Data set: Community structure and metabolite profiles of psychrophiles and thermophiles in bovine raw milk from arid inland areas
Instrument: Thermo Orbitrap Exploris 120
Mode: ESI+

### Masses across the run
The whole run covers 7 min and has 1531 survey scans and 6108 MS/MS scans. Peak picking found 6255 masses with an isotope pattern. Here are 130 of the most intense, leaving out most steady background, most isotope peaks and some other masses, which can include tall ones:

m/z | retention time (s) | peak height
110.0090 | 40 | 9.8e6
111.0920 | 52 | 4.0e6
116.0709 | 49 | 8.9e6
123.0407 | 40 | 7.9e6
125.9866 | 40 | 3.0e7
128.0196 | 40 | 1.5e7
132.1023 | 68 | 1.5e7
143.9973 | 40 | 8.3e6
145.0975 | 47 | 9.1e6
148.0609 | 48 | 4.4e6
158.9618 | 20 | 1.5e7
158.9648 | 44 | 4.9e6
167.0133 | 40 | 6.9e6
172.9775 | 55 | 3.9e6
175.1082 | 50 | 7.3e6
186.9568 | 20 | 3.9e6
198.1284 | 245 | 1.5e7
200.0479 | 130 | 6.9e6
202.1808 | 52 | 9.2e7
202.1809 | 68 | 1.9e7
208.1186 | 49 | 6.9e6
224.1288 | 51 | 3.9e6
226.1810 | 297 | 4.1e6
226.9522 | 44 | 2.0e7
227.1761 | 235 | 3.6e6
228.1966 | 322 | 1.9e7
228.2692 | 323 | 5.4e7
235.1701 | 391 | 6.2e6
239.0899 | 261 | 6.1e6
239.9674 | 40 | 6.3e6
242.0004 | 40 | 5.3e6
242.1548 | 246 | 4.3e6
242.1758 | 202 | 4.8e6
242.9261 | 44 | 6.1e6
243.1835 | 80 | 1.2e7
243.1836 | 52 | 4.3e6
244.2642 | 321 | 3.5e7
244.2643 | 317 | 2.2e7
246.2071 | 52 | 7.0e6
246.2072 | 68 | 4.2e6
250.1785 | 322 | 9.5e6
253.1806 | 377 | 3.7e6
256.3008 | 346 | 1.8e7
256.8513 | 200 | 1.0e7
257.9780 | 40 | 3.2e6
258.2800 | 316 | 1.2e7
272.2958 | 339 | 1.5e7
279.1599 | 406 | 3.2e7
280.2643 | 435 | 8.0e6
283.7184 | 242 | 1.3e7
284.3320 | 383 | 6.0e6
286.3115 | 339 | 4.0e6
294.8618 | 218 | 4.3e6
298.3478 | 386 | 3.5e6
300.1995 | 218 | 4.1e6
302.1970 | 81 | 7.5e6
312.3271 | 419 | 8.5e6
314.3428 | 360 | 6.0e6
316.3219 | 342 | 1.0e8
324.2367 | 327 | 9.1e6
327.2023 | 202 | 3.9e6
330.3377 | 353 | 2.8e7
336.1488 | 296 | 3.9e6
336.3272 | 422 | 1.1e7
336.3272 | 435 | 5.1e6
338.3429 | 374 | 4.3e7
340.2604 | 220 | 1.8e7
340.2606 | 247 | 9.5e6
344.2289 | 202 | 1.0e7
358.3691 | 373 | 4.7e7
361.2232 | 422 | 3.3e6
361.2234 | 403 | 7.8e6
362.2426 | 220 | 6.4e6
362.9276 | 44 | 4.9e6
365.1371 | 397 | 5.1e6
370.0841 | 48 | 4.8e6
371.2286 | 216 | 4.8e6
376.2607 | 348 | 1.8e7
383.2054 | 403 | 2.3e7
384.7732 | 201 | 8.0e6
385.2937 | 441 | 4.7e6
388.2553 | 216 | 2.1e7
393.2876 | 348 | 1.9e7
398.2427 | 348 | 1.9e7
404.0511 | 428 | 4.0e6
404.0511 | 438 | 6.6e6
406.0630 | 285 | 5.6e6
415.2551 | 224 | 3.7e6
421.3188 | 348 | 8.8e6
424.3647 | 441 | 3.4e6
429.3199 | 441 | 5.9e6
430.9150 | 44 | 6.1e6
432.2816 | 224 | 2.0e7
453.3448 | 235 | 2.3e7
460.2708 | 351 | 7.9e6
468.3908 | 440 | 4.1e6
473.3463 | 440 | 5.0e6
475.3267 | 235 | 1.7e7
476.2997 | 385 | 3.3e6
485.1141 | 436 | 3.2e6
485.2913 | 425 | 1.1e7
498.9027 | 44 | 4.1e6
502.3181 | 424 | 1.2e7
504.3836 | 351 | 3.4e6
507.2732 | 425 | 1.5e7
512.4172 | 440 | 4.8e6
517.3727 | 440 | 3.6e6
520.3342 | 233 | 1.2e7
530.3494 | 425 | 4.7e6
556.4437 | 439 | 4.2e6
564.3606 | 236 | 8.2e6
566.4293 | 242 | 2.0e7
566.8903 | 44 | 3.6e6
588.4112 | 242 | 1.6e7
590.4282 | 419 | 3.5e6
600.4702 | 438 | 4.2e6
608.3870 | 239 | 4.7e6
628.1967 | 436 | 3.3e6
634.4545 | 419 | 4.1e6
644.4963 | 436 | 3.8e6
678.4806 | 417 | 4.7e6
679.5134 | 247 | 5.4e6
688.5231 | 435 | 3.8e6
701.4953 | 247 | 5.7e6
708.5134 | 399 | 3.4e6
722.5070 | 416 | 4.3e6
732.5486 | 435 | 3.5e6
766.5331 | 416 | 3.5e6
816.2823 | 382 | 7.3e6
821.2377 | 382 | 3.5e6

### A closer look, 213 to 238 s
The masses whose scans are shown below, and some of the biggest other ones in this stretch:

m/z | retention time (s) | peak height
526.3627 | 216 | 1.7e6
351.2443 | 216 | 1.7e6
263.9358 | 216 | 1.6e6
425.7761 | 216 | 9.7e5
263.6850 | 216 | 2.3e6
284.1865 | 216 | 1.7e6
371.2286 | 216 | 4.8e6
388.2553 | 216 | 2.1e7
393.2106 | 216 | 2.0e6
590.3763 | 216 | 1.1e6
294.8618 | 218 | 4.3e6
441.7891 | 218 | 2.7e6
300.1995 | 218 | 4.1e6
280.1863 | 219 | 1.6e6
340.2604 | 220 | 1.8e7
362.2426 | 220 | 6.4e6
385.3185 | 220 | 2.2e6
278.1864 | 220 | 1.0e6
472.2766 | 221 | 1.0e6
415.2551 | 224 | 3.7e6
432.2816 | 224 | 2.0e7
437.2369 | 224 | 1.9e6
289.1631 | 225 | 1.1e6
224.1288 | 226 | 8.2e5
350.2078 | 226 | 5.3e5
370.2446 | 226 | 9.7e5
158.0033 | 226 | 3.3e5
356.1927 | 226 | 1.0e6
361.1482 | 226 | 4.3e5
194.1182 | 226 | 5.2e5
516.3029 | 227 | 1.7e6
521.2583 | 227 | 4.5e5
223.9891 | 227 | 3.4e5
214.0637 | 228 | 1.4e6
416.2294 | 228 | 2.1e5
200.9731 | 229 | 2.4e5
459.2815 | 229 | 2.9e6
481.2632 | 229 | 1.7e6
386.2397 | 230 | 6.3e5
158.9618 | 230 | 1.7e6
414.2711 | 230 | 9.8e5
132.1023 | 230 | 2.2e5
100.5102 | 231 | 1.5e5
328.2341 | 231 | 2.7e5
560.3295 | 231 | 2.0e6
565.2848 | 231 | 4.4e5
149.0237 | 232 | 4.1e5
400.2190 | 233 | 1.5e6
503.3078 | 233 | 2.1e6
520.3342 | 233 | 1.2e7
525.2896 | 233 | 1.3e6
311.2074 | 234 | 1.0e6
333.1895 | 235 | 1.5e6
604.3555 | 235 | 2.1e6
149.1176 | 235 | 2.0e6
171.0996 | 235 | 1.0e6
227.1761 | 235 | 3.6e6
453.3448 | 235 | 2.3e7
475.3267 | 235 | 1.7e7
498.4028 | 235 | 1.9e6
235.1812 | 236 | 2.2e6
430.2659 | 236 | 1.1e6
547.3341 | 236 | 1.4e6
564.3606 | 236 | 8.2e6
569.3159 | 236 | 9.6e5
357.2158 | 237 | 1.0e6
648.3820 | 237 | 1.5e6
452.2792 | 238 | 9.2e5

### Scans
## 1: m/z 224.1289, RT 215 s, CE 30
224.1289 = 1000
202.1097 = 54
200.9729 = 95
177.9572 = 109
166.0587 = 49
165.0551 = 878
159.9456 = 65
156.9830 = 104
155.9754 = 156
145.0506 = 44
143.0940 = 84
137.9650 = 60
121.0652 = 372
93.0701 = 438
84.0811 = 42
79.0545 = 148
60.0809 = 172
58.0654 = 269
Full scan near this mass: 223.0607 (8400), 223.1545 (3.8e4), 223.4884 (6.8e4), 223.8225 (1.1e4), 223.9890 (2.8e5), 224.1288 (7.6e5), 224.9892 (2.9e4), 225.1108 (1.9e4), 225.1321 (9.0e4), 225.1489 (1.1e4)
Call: Composition C12H18NO3+; not identified further.
Annotated peaks: 224.1289 precursor; 165.0551 C9H9O3+ loss of C3H9N; 121.0652 C8H9O+ loss of C4H9NO2; 93.0701 C7H9+ loss of C5H9NO3; 84.0811 C5H10N+ loss of C7H8O3; 79.0545 C6H7+ loss of C6H11NO3; 60.0809 C3H10N+ loss of C9H8O3; 58.0654 C3H8N+ loss of C9H10O3

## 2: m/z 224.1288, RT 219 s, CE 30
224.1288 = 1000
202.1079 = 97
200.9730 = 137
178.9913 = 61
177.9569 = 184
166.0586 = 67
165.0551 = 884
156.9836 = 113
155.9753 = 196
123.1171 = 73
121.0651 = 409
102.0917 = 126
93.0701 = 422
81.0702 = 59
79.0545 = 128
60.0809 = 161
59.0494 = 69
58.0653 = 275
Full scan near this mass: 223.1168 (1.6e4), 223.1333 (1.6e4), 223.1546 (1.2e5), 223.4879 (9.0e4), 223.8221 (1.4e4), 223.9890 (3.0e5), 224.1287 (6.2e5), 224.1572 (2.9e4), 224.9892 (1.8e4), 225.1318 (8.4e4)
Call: Composition C12H18NO3+; not identified further.
Annotated peaks: 224.1288 precursor; 165.0551 C9H9O3+ loss of C3H9N; 123.1171 C9H15+ loss of C3H3NO3; 121.0651 C8H9O+ loss of C4H9NO2; 102.0917 C5H12NO+ loss of C7H6O2; 93.0701 C7H9+ loss of C5H9NO3; 81.0702 C6H9+ loss of C6H9NO3; 79.0545 C6H7+ loss of C6H11NO3; 60.0809 C3H10N+ loss of C9H8O3; 59.0494 C3H7O+ loss of C9H11NO2; 58.0653 C3H8N+ loss of C9H10O3

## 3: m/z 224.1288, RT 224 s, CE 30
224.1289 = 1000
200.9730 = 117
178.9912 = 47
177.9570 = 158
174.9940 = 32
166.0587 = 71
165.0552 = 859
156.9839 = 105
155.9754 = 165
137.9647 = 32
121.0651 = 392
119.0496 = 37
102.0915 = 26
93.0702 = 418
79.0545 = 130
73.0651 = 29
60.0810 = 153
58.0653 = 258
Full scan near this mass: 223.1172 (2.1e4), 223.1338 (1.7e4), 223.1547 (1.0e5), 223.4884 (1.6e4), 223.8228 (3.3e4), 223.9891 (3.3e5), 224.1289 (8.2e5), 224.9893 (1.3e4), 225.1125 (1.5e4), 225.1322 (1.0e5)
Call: Composition C12H18NO3+; not identified further.
Annotated peaks: 224.1289 precursor; 165.0552 C9H9O3+ loss of C3H9N; 121.0651 C8H9O+ loss of C4H9NO2; 119.0496 C8H7O+ loss of C4H11NO2; 93.0702 C7H9+ loss of C5H9NO3; 79.0545 C6H7+ loss of C6H11NO3; 60.0810 C3H10N+ loss of C9H8O3; 58.0653 C3H8N+ loss of C9H10O3

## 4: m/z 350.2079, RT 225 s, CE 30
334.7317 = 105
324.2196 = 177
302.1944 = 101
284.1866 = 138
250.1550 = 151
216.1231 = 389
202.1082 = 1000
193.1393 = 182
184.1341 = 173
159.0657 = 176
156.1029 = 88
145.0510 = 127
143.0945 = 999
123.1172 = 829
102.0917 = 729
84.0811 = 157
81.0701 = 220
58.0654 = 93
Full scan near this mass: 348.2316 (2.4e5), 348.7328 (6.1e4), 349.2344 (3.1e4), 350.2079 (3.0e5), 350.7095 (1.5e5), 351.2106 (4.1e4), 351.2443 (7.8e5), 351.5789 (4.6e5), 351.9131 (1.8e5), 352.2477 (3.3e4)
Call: Low-mass fragments fit 159.0657 C7H11O4+, 145.0510 C7H5N4+, 123.1172 C9H15+, 102.0917 C5H12NO+, 84.0811 C5H10N+, 81.0701 C6H9+, 58.0654 C3H8N+. Candidate ion formulas, none certain: C18H28N3O4+, score 0.13.

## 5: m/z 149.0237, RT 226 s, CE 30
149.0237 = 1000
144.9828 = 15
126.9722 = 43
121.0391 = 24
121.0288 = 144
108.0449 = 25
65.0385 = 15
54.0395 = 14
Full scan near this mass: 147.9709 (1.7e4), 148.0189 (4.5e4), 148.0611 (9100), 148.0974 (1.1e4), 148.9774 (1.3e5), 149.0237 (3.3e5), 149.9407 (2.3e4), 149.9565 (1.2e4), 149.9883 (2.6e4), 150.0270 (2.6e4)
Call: Composition C8H5O3+; not identified further.
Annotated peaks: 149.0237 precursor; 121.0288 C7H5O2+ loss of CO; 65.0385 C5H5+ loss of C3O3

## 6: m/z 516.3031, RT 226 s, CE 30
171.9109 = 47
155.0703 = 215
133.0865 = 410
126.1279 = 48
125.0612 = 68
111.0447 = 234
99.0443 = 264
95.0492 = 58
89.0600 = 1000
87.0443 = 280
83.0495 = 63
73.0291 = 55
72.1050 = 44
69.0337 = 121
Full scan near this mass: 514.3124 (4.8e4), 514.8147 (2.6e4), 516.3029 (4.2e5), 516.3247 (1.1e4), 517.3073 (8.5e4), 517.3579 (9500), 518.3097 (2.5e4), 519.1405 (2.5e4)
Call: Best ion formula, uncertain: C22H46NO12+.
Structure candidates for C22H42O12 [M+NH4]+, most likely first: OCCOCCOCCOCCOC1COC2C(OCCOCCOCCOCCO)COC12: 28%; O=C(CCCCC(=O)OCCOCCOCCOCCO)OCCOCCOCCOCCO: 6%; OCCOCCOCCOCCOCCOC1COC2C(OCCOCCOCCO)COC12 (in silico): 3%; none of these: 63%
Annotated peaks: 155.0703 C8H11O3+; 133.0865 C6H13O3+; 111.0447 C6H7O2+; 99.0443 C5H7O2+; 95.0492 C6H7O+; 89.0600 C4H9O2+; 87.0443 C4H7O2+; 83.0495 C5H7O+; 73.0291 C3H5O2+; 69.0337 C4H5O+

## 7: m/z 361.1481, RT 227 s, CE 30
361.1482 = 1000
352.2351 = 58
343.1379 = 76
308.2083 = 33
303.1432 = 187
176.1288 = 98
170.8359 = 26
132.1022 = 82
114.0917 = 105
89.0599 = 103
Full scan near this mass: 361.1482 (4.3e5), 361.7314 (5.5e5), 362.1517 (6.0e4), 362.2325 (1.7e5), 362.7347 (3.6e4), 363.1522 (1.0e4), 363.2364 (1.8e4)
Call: Composition C14H26NaO9+; not identified further. Another ion of the same compound would help confirm this. The spectrum may be mixed.

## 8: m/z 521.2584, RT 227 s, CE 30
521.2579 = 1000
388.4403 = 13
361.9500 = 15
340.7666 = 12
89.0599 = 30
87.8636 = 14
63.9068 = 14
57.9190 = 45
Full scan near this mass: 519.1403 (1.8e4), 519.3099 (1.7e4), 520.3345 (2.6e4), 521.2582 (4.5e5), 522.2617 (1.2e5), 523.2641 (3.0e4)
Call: Composition C22H42NaO12+; not identified further. Another ion of the same compound would help confirm this.

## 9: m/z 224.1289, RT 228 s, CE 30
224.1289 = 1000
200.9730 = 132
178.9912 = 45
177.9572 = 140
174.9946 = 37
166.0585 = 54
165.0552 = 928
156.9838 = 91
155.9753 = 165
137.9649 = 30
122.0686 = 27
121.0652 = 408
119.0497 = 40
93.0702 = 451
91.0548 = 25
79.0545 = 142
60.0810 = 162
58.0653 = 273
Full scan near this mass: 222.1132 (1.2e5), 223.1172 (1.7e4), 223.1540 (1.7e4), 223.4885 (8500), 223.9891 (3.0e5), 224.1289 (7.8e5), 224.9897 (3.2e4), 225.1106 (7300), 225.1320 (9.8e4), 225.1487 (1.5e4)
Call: Composition C12H18NO3+; not identified further.
Annotated peaks: 224.1289 precursor; 165.0552 C9H9O3+ loss of C3H9N; 121.0652 C8H9O+ loss of C4H9NO2; 119.0497 C8H7O+ loss of C4H11NO2; 93.0702 C7H9+ loss of C5H9NO3; 79.0545 C6H7+ loss of C6H11NO3; 60.0810 C3H10N+ loss of C9H8O3; 58.0653 C3H8N+ loss of C9H10O3

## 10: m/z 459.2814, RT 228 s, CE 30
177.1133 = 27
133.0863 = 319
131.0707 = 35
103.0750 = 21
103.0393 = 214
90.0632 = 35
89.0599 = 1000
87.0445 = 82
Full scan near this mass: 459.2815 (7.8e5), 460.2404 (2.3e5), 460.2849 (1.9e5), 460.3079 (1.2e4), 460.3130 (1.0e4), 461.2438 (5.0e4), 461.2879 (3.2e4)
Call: Likely decaethylene glycol, OCCOCCOCCOCCOCCOCCOCCOCCOCCOCCO (C20H42O11, [M+H]+). Likely class: Organooxygen compounds.
Structure candidates for C20H42O11 [M+H]+, most likely first: decaethylene glycol, OCCOCCOCCOCCOCCOCCOCCOCCOCCOCCO: 89%; none of these: 11%
Annotated peaks: 133.0863 C6H13O3+ (piece *CCOCCOCCO); 103.0393 C4H7O3+; 89.0599 C4H9O2+ (piece *CCOCCO); 87.0445 C4H7O2+

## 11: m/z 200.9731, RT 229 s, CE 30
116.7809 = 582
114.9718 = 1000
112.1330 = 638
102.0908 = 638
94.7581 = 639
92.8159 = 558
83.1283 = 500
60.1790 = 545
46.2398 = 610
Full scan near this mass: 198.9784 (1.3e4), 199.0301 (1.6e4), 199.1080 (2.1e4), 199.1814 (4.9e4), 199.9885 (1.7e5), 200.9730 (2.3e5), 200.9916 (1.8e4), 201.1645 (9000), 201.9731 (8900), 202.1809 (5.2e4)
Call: Reads as inorganic or metal-containing ion. This scan alone may not settle the call.

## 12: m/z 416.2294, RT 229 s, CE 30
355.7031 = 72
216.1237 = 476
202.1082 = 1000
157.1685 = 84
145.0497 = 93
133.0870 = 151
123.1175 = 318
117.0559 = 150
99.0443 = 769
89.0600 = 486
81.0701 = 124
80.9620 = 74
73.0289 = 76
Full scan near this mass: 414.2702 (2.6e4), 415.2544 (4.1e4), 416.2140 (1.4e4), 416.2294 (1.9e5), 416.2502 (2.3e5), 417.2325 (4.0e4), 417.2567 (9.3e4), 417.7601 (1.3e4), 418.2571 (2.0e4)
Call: Best ion formula, uncertain: C20H34NO8+. The spectrum may be mixed.
Annotated peaks: 216.1237 C10H18NO4+; 202.1082 C9H16NO4+; 145.0497 C6H9O4+; 133.0870 C6H13O3+; 123.1175 C9H15+; 117.0559 C5H9O3+; 99.0443 C5H7O2+; 89.0600 C4H9O2+; 81.0701 C6H9+; 73.0289 C3H5O2+

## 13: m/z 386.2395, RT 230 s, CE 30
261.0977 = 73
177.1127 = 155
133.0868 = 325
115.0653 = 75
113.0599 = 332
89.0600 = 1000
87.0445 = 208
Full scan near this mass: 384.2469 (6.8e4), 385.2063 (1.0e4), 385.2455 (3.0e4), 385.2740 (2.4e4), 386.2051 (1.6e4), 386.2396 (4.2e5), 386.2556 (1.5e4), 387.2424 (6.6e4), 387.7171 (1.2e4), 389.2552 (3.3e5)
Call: C16H36NO9+; most likely C16H32O9 as [M+NH4]+. No structure assigned.
Annotated peaks: 177.1127 C8H17O4+; 133.0868 C6H13O3+; 113.0599 C6H9O2+; 89.0600 C4H9O2+; 87.0445 C4H7O2+

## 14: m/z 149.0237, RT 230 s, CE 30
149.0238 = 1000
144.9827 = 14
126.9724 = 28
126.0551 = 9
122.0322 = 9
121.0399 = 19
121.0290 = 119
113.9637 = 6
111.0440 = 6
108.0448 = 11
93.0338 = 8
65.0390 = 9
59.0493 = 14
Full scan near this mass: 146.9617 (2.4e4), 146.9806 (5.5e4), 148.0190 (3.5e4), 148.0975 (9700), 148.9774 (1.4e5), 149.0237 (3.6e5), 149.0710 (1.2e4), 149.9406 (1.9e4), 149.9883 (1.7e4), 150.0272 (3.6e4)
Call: Composition C8H5O3+; not identified further.
Annotated peaks: 149.0238 precursor; 121.0290 C7H5O2+ loss of CO; 93.0338 C6H5O+ loss of C2O2; 65.0390 C5H5+ loss of C3O3

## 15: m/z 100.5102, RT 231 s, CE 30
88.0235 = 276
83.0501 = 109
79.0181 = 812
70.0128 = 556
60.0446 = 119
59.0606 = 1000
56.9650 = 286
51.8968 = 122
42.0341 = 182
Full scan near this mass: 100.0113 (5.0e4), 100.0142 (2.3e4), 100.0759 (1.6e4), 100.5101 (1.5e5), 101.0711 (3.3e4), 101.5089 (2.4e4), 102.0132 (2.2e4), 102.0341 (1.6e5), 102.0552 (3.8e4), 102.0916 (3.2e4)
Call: No confident match or formula.

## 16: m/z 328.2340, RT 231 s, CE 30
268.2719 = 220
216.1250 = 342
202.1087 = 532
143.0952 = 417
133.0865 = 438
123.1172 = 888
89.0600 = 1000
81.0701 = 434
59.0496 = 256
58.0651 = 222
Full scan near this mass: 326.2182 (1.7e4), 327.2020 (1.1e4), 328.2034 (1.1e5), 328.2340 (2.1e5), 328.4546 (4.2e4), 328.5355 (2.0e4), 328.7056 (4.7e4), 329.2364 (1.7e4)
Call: Best ion formula, uncertain: C14H34NO7+. Another ion of the same compound would help confirm this. The spectrum may be mixed.
Annotated peaks: 133.0865 C6H13O3+; 123.1172 C9H15+; 89.0600 C4H9O2+; 81.0701 C6H9+; 59.0496 C3H7O+

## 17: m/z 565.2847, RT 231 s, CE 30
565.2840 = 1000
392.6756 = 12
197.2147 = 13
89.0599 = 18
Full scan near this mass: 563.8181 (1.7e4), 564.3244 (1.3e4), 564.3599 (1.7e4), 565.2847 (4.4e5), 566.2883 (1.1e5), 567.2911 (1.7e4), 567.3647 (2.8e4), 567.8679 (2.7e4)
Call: Composition C24H46NaO13+; not identified further. Another ion of the same compound would help confirm this.

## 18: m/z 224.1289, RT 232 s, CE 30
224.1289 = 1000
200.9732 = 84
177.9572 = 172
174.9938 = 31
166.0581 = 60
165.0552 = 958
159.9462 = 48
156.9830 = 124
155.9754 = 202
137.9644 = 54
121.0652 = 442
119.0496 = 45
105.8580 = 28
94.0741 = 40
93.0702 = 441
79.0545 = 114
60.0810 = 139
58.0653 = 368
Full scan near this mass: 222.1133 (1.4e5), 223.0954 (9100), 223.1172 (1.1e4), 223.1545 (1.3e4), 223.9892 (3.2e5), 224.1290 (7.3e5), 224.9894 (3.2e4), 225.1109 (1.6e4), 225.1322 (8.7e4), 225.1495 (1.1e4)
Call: Composition C12H18NO3+; not identified further.
Annotated peaks: 224.1289 precursor; 165.0552 C9H9O3+ loss of C3H9N; 121.0652 C8H9O+ loss of C4H9NO2; 119.0496 C8H7O+ loss of C4H11NO2; 93.0702 C7H9+ loss of C5H9NO3; 79.0545 C6H7+ loss of C6H11NO3; 60.0810 C3H10N+ loss of C9H8O3; 58.0653 C3H8N+ loss of C9H10O3

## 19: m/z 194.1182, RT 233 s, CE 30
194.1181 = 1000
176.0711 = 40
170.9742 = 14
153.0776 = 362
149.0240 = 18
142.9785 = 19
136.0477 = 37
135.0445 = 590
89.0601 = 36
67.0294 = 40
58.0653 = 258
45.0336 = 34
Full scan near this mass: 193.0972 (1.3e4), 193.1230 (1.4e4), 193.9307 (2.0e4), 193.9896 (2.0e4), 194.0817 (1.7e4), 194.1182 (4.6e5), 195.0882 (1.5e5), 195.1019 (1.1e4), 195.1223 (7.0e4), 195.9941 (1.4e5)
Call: C11H16NO2+; most likely C11H15NO2 as [M+H]+. No structure assigned.
Structure candidates for C11H15NO2 [M+H]+, most likely first: 1,3-Benzodioxolylbutanamine, CCC(N)Cc1ccc2c(c1)OCO2: 12%; none of these: 88%
Annotated peaks: 194.1181 precursor; 135.0445 C8H7O2+ loss of C3H9N; 58.0653 C3H8N+ loss of C8H8O2; 45.0336 C2H5O+ loss of C9H11NO

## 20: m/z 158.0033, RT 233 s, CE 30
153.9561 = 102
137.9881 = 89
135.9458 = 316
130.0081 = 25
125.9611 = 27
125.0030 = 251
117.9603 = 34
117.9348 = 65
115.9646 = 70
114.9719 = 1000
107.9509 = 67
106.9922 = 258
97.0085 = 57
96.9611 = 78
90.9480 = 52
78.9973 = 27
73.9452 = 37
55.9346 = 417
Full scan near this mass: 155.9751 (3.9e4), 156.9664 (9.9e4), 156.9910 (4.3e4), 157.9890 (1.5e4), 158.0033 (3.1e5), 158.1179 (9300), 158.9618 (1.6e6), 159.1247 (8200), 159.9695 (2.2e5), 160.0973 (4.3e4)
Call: Reads as inorganic or metal-containing ion.

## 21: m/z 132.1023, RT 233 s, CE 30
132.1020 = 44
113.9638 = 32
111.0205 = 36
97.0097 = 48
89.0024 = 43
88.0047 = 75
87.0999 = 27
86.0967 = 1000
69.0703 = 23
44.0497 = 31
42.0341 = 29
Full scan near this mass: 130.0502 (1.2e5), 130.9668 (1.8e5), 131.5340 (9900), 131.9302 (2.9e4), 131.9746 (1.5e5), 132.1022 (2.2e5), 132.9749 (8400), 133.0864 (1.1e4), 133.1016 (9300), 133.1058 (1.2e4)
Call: C6H14NO2+; most likely C6H13NO2 as [M+H]+. No structure assigned. Likely class: Carboxylic acids and derivatives.
Structure candidates for C6H13NO2 [M+H]+, most likely first: Leucine, CC(C)CC(N)C(=O)O: 13%; Isoleucine, CCC(C)C(N)C(=O)O: 6%; Norleucine, CCCCC(N)C(=O)O: 4%; none of these: 77%
Annotated peaks: 132.1020 precursor; 86.0967 C5H12N+ loss of CH2O2

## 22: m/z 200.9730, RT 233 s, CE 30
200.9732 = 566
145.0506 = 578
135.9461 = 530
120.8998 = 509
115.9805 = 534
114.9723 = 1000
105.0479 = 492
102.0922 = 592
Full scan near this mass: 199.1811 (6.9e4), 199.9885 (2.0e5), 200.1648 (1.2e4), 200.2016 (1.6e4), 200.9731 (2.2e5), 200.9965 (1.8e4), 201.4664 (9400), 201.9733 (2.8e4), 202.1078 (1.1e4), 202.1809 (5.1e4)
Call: Reads as inorganic or metal-containing ion. This scan alone may not settle the call.

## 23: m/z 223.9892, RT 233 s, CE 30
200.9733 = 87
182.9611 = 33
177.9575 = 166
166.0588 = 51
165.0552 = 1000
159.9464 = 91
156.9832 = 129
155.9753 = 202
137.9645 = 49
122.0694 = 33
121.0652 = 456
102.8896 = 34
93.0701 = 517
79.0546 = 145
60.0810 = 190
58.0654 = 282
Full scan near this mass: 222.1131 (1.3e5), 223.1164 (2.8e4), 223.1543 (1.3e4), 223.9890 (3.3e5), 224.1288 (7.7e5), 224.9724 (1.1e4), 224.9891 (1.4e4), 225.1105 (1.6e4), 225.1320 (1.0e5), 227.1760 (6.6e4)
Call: No confident match or formula. The spectrum may be mixed.

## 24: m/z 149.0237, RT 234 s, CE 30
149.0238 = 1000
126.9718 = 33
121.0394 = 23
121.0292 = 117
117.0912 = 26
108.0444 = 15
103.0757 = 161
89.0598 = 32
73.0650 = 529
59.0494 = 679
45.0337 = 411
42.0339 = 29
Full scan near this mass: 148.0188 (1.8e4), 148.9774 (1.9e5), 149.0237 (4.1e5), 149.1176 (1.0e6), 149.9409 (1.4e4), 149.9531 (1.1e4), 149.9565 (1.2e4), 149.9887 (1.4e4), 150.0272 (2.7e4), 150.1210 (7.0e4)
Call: Best ion formula, uncertain: C8H5O3+. May be an in-source fragment. The spectrum may be mixed.

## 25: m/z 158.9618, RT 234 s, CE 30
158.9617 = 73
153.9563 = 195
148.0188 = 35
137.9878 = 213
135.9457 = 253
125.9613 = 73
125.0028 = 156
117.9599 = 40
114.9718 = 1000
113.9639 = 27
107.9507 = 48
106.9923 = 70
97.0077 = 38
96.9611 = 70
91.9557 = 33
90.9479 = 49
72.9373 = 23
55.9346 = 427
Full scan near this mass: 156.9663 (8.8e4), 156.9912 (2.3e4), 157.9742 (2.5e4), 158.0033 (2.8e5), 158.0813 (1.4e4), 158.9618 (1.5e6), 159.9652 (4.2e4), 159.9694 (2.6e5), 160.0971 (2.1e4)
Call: Reads as salt cluster ion.

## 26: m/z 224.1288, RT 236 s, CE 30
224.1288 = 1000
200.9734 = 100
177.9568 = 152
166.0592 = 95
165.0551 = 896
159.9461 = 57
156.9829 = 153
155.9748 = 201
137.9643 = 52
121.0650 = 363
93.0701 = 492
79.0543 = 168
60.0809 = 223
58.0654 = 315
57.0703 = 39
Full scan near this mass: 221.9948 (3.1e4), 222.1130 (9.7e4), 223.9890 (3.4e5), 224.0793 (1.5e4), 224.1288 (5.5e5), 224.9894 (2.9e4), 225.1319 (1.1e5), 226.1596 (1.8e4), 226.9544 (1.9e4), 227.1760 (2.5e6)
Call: Composition C12H18NO3+; not identified further.
Annotated peaks: 224.1288 precursor; 165.0551 C9H9O3+ loss of C3H9N; 121.0650 C8H9O+ loss of C4H9NO2; 93.0701 C7H9+ loss of C5H9NO3; 79.0543 C6H7+ loss of C6H11NO3; 60.0809 C3H10N+ loss of C9H8O3; 58.0654 C3H8N+ loss of C9H10O3; 57.0703 C4H9+ loss of C8H9NO3

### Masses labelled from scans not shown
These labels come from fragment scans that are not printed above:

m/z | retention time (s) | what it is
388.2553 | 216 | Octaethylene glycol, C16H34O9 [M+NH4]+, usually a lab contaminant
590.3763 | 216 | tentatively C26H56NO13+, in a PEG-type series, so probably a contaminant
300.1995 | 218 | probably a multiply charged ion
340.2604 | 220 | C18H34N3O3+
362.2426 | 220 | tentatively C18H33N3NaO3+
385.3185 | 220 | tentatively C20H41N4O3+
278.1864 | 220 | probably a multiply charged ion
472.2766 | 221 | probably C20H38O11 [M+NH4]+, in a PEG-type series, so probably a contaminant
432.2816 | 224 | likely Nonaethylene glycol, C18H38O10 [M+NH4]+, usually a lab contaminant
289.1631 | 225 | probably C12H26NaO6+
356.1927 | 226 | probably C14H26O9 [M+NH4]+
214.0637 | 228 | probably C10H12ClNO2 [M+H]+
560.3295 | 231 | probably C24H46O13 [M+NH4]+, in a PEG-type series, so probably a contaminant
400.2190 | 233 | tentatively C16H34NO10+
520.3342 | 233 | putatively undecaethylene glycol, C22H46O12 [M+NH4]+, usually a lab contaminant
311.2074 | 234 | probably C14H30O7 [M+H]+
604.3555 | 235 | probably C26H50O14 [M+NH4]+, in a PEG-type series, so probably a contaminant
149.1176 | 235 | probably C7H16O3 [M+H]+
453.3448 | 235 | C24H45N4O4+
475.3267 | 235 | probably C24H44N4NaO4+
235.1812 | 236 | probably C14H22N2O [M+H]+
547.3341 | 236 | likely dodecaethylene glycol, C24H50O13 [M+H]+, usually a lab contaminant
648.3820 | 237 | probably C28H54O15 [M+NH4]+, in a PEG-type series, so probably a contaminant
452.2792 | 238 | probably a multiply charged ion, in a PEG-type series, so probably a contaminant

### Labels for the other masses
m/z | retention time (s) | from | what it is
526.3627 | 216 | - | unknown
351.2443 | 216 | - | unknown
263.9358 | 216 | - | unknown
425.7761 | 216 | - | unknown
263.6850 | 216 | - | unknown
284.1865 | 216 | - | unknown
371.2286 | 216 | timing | probably [M+H]+ of the molecule that gives 388.2553 (Octaethylene glycol), usually a lab contaminant
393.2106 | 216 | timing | probably [M+Na]+ of the molecule that gives 388.2553 (Octaethylene glycol), usually a lab contaminant
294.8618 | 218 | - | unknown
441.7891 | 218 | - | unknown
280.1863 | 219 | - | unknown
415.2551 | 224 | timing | probably [M+H]+ of the molecule that gives 432.2816 (likely Nonaethylene glycol), usually a lab contaminant
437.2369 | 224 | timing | probably [M+Na]+ of the molecule that gives 432.2816 (likely Nonaethylene glycol), usually a lab contaminant
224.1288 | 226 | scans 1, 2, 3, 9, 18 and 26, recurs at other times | C12H18NO3+ (perhaps background, or a peak's tail)
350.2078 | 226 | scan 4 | unknown
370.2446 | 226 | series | probably an ethoxylated polymer, one of a series with steps of C2H4O
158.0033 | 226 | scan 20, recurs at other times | probably an inorganic or metal-containing ion (perhaps background, or a peak's tail)
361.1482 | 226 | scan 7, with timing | probably [M+Na]+ of the molecule that gives 356.1927 (C14H26O9)
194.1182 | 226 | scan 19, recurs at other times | probably C11H15NO2 [M+H]+ (perhaps background, or a peak's tail)
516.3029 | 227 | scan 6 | tentatively C22H46NO12+, in a PEG-type series, so probably a contaminant
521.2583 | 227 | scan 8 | probably C22H42NaO12+
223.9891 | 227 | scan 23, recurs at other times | unknown (perhaps background, or a peak's tail)
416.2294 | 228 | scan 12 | tentatively C20H34NO8+ (the spectrum may be mixed)
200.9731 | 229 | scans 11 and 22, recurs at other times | probably an inorganic or metal-containing ion (perhaps background, or a peak's tail)
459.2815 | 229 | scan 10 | likely decaethylene glycol, C20H42O11 [M+H]+, usually a lab contaminant
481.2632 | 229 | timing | probably [M+Na]+ of the molecule that gives 459.2815 (likely decaethylene glycol), usually a lab contaminant
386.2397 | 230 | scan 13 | probably C16H32O9 [M+NH4]+, in a PEG-type series, so probably a contaminant
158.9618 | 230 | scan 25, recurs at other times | probably a salt cluster ion (perhaps background, or a peak's tail)
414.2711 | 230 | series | probably an ethoxylated polymer, one of a series with steps of C2H4O
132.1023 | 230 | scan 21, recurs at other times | probably C6H13NO2 [M+H]+ (perhaps background, or a peak's tail)
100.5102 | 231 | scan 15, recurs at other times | unknown (perhaps background, or a peak's tail)
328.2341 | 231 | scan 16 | tentatively C14H34NO7+ (the spectrum may be mixed)
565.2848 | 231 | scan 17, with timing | probably [M+Na]+ of the molecule that gives 560.3295 (C24H46O13), in a PEG-type series, so probably a contaminant
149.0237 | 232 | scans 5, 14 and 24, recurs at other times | C8H5O3+ (perhaps background, or a peak's tail)
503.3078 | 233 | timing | probably [M+H]+ of the molecule that gives 520.3342 (putatively undecaethylene glycol), usually a lab contaminant
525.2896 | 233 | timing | probably [M+Na]+ of the molecule that gives 520.3342 (putatively undecaethylene glycol), usually a lab contaminant
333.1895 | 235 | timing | probably [M+Na]+ of the molecule that gives 311.2074 (C14H30O7)
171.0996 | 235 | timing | probably [M+Na]+ of the molecule that gives 149.1176 (C7H16O3)
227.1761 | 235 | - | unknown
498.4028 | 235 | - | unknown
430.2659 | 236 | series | probably an ethoxylated polymer, one of a series with steps of C2H4O
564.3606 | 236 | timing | probably [M+NH4]+ of the molecule that gives 547.3341 (likely dodecaethylene glycol), usually a lab contaminant
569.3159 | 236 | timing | probably [M+Na]+ of the molecule that gives 547.3341 (likely dodecaethylene glycol), usually a lab contaminant
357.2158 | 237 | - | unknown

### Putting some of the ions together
- At 216 s, 3 masses probably come from one molecule, Octaethylene glycol (C16H34O9), usually a lab contaminant: 388.2553 [M+NH4]+, 371.2286 [M+H]+ and 393.2106 [M+Na]+.
- At 224 s, 3 masses probably come from one molecule, likely Nonaethylene glycol (C18H38O10), usually a lab contaminant: 432.2816 [M+NH4]+, 415.2551 [M+H]+ and 437.2369 [M+Na]+.
- At 226 s, 2 masses probably come from one molecule, C14H26O9: 356.1927 [M+NH4]+ and 361.1482 [M+Na]+.
- At 229 s, 2 masses probably come from one molecule, likely decaethylene glycol (C20H42O11), usually a lab contaminant: 459.2815 [M+H]+ and 481.2632 [M+Na]+.
- At 231 s, 2 masses probably come from one molecule, C24H46O13, in a PEG-type series, so probably a contaminant: 560.3295 [M+NH4]+ and 565.2848 [M+Na]+.
- At 233 s, 3 masses probably come from one molecule, putatively undecaethylene glycol (C22H46O12), usually a lab contaminant: 520.3342 [M+NH4]+, 503.3078 [M+H]+ and 525.2896 [M+Na]+.
- At 234 s, 2 masses probably come from one molecule, C14H30O7: 311.2074 [M+H]+ and 333.1895 [M+Na]+.
- At 235 s, 2 masses probably come from one molecule, C7H16O3: 149.1176 [M+H]+ and 171.0996 [M+Na]+.
- At 236 s, 3 masses probably come from one molecule, likely dodecaethylene glycol (C24H50O13), usually a lab contaminant: 547.3341 [M+H]+, 569.3159 [M+Na]+ and 564.3606 [M+NH4]+.